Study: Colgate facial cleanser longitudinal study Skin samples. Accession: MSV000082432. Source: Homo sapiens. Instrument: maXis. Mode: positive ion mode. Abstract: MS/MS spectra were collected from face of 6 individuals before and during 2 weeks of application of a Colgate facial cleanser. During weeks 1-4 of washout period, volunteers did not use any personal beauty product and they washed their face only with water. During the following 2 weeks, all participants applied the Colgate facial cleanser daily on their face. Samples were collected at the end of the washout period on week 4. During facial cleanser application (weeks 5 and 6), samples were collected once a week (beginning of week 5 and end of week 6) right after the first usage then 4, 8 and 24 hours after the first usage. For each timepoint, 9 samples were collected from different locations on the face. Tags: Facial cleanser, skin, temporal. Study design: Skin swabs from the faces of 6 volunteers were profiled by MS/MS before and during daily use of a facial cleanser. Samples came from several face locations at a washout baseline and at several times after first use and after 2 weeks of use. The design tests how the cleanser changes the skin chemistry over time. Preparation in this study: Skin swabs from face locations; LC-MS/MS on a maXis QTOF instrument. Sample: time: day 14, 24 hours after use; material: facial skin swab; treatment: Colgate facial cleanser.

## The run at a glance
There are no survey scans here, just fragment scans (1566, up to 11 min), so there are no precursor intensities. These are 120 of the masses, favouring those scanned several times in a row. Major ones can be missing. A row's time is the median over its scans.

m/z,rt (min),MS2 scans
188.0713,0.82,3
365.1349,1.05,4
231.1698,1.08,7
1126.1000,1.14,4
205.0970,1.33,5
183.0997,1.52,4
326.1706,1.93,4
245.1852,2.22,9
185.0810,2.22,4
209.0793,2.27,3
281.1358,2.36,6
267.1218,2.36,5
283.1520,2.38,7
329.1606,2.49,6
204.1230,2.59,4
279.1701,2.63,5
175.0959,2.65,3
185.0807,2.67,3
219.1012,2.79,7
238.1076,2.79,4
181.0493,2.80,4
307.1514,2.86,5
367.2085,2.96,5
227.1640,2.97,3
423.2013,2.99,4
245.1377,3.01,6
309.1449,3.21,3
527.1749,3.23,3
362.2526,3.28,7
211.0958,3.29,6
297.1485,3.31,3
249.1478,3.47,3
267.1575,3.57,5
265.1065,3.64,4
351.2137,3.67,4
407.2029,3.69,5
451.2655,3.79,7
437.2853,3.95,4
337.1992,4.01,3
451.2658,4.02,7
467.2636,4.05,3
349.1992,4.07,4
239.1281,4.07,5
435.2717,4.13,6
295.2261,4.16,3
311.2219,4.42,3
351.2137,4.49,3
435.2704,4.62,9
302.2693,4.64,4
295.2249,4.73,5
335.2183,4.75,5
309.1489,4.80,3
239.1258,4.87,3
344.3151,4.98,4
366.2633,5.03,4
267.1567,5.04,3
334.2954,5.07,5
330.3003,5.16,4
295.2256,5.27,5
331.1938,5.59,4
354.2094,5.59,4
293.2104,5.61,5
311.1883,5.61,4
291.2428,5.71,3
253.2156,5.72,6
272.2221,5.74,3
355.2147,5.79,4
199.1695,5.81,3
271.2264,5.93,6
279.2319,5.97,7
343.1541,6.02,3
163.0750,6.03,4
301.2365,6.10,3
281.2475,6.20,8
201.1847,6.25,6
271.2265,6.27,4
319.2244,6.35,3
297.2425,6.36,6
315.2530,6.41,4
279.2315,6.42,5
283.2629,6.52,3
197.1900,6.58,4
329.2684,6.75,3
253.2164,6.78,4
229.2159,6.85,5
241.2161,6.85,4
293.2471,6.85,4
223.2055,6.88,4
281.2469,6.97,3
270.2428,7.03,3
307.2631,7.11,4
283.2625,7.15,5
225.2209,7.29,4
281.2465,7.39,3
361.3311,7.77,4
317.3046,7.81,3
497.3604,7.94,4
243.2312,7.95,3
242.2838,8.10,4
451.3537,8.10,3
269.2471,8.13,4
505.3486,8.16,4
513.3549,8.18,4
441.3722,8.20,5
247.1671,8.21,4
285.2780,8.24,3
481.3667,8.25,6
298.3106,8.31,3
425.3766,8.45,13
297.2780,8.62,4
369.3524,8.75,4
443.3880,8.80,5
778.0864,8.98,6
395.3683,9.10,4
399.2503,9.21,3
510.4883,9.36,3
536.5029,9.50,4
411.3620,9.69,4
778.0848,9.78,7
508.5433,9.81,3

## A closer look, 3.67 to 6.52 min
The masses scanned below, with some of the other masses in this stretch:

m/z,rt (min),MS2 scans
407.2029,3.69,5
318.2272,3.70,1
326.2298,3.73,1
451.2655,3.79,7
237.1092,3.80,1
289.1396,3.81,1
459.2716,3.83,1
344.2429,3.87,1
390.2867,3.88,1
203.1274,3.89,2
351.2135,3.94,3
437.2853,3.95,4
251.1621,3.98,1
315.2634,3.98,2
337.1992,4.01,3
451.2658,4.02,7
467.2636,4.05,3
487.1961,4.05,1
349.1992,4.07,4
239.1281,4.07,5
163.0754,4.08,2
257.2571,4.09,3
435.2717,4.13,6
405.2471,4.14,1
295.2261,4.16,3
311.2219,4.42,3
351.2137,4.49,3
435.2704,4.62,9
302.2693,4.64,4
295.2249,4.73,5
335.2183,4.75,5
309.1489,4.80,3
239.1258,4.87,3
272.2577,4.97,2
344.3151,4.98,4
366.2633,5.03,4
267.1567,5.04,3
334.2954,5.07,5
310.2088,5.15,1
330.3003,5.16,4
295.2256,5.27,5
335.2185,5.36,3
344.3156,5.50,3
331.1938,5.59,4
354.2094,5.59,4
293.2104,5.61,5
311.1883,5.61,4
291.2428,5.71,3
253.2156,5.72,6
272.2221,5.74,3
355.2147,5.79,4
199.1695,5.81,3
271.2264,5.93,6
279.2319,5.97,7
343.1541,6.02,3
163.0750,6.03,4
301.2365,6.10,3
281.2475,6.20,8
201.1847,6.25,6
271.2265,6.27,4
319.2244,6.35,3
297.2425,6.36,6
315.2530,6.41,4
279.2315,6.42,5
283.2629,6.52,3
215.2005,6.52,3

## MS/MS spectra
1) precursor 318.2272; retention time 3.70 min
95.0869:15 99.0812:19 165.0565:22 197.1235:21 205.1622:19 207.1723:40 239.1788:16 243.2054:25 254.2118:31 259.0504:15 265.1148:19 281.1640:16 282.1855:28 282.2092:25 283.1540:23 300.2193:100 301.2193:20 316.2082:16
Ion formula probably C16H32NO5+.

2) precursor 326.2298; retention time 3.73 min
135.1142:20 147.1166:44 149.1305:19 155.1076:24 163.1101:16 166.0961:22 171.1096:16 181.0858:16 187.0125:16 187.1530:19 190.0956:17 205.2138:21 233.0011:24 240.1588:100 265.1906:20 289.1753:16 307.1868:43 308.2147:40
Ion formula probably C18H32NO4+. A better scan would help confirm this. Some main peaks are unassigned, so the spectrum may be mixed.

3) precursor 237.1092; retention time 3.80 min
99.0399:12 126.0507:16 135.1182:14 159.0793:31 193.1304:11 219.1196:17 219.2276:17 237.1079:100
Ion formula probably C11H18NaO4+. A better scan would help confirm this.

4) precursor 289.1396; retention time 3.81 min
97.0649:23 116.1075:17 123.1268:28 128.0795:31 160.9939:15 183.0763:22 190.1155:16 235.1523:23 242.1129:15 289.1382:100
Composition C15H22NaO4+; not identified further. This ion alone may not settle the call.

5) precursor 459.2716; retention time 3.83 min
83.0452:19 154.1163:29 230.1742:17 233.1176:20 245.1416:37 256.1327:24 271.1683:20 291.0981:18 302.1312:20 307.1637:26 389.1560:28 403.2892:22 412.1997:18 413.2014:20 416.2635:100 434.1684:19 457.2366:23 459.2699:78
Neutral losses: HNCO to 416.2635.

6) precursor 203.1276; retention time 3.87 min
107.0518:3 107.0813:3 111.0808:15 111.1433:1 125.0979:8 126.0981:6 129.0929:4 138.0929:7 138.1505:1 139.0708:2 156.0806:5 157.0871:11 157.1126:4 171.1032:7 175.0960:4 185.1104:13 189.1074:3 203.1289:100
Ion C10H19O4+, likely [M+H]+ of C10H18O4; structure open.

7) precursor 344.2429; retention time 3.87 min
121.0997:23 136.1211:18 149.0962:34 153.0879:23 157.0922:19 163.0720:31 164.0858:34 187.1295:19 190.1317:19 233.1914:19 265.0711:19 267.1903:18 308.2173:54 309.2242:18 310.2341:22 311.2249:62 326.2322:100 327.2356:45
Ion formula probably C18H34NO5+. Some main peaks are unassigned, so the spectrum may be mixed.

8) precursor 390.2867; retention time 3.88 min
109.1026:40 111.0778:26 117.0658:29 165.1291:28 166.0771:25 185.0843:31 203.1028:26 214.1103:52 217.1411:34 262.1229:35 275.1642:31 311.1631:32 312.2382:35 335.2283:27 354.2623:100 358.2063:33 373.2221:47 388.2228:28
Ion formula probably C20H40NO6+. A better scan would help confirm this. Some main peaks are unassigned, so the spectrum may be mixed.

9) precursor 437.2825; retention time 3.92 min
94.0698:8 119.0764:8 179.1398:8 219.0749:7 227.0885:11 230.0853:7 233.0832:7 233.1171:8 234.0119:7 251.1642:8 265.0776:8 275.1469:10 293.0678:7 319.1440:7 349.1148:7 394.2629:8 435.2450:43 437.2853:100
Unknown.

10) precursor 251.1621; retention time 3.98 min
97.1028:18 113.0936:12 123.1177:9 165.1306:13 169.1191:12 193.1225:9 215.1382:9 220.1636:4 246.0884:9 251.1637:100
Ion formula probably C15H23O3+. A better scan would help confirm this.

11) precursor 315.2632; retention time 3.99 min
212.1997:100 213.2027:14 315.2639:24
[M+H]+ of C17H34N2O3; best candidate, uncertain: 2-[3-(decanoylamino)propyl-dimethylazaniumyl]acetate, CCCCCCCCCC(=O)NCCC[N+](C)(C)CC(=O)[O-].
Ranked candidates for C17H34N2O3 [M+H]+:
2-[3-(decanoylamino)propyl-dimethylazaniumyl]acetate, CCCCCCCCCC(=O)NCCC[N+](C)(C)CC(=O)[O-] (54%)
none of these (46%)

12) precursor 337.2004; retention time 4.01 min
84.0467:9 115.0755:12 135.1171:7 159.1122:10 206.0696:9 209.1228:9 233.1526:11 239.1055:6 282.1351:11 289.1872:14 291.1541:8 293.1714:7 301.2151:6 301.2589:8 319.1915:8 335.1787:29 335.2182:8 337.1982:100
Neutral losses: H2O to 319.1915. By mass alone: 135.1171 C10H15+.

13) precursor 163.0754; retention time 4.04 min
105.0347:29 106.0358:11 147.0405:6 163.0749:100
Ion formula probably C10H11O2+. A better scan would help confirm this.

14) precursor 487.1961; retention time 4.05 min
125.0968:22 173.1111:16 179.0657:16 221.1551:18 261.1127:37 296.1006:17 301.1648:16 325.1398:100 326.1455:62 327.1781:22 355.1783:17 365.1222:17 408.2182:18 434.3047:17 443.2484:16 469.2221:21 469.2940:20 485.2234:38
By mass alone: 125.0968 C8H13O+.

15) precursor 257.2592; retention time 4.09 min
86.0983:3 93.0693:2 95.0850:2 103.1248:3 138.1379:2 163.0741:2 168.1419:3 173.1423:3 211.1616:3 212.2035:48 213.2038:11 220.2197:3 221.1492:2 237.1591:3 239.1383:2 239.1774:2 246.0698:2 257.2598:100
Ion formula probably C15H33N2O+. A better scan would help confirm this.

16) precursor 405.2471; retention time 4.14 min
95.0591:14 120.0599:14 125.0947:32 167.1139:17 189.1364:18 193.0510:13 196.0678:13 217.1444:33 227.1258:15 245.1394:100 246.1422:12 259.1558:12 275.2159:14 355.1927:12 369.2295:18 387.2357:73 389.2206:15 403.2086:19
Ion formula probably C20H37O8+.

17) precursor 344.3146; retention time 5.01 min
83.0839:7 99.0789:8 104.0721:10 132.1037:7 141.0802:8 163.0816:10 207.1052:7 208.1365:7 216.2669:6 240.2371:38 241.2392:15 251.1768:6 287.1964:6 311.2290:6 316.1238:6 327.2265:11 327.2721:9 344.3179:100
Ion formula probably C20H42NO3+.

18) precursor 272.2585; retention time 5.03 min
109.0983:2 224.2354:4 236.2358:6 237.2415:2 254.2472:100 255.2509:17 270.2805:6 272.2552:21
Ion C16H34NO2+, likely [M+H]+ of C16H33NO2; structure open. A better scan would help confirm this.

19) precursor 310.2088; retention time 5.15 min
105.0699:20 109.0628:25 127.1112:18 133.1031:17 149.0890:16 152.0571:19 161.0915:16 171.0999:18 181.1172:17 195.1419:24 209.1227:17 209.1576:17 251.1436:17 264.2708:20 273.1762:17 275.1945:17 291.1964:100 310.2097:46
Ion formula probably C18H29O4+. What was isolated is the M+1 isotope of that ion.

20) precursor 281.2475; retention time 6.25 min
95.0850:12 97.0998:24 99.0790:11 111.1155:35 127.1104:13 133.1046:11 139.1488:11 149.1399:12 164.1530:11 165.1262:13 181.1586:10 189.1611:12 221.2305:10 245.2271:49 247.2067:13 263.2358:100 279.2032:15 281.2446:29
Composition C18H33O2+; not identified further.

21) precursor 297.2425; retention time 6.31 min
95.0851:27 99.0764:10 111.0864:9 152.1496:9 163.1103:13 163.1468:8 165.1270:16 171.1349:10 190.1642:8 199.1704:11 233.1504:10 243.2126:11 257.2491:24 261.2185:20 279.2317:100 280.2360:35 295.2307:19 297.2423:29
Composition C18H33O3+; not identified further.

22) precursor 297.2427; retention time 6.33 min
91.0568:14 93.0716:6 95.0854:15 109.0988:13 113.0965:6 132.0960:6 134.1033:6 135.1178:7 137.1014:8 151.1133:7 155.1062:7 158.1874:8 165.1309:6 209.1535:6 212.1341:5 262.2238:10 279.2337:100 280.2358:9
Composition C18H33O3+; not identified further.

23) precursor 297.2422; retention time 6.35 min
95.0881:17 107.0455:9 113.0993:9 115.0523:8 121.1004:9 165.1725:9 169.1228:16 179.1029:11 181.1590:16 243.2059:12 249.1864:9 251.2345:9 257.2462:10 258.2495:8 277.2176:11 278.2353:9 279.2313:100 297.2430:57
Composition C18H33O3+; not identified further. Likely class: Fatty Acyls.

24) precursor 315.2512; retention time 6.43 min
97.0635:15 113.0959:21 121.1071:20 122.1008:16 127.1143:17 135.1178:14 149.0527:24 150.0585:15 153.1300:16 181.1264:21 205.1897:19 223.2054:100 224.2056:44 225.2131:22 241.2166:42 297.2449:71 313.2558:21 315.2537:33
Likely the lipid MG 15:1 (C18H34O4, [M+H]+).

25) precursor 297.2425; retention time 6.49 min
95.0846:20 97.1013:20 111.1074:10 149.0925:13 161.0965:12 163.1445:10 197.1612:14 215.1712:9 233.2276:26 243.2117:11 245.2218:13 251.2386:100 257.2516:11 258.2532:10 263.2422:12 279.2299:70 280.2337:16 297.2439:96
Appears at about the same time as scan 24, and together they fit one molecule, C18H34O4, as [M+H]+ there and [M+H-H2O]+ here. That would make the ion C18H33O3+.

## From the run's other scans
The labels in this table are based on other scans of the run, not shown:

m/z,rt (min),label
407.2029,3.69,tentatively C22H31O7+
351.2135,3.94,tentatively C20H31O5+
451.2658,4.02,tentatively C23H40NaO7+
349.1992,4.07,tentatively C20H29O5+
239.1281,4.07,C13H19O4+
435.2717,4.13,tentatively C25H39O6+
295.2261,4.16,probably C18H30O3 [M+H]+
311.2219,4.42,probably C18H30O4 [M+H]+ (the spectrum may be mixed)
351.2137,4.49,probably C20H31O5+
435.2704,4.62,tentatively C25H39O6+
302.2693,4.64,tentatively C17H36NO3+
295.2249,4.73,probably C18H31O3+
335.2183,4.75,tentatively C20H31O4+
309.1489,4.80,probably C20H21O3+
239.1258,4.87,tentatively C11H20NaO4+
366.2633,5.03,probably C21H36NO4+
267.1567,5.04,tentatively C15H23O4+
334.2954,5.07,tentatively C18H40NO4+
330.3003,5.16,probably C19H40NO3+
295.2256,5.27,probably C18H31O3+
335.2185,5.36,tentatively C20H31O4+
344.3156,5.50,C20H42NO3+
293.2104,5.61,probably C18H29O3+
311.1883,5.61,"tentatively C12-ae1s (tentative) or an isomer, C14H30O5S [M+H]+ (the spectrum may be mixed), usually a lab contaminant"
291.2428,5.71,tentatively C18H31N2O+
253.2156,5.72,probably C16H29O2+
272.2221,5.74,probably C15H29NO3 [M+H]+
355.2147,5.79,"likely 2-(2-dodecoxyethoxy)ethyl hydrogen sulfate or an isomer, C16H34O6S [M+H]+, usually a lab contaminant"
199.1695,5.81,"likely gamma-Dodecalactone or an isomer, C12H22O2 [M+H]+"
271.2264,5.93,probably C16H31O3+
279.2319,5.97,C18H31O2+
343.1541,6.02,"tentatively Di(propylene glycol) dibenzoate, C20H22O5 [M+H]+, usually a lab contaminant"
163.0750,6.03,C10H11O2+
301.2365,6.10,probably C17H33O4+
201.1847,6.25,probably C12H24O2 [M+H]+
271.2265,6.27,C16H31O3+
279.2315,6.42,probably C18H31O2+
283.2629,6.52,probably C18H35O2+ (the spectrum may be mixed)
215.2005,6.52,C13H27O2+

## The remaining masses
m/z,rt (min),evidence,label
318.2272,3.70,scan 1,tentatively C16H32NO5+
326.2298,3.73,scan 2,tentatively C18H32NO4+ (the spectrum may be mixed)
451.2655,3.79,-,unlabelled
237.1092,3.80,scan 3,tentatively C11H18NaO4+
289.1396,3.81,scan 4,probably C15H22NaO4+
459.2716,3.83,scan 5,unlabelled
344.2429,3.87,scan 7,tentatively C18H34NO5+ (the spectrum may be mixed)
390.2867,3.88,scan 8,tentatively C20H40NO6+ (the spectrum may be mixed)
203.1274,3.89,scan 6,probably C10H18O4 [M+H]+
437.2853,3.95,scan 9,unlabelled
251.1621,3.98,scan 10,tentatively C15H23O3+
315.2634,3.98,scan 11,"tentatively 2-[3-(decanoylamino)propyl-dimethylazaniumyl]acetate, C17H34N2O3 [M+H]+, usually a lab contaminant"
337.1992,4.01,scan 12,unlabelled
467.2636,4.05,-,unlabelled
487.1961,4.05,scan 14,unlabelled
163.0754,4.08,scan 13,tentatively C10H11O2+
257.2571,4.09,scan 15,tentatively C15H33N2O+
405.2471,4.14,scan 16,tentatively C20H37O8+
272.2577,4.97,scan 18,probably C16H33NO2 [M+H]+
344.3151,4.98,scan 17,tentatively C20H42NO3+
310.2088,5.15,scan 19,perhaps an isotope peak of C18H29O4+
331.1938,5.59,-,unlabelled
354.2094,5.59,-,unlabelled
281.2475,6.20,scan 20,C18H33O2+
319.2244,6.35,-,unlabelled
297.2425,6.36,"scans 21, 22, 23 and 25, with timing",probably [M+H-H2O]+ of the molecule that gives 315.2530 (likely MG 15:1)
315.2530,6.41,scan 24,"likely MG 15:1, C18H34O4 [M+H]+"

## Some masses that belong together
- At 6.41 min, 2 masses probably come from one molecule, likely MG 15:1 (C18H34O4): 315.2530 [M+H]+ and 297.2425 [M+H-H2O]+.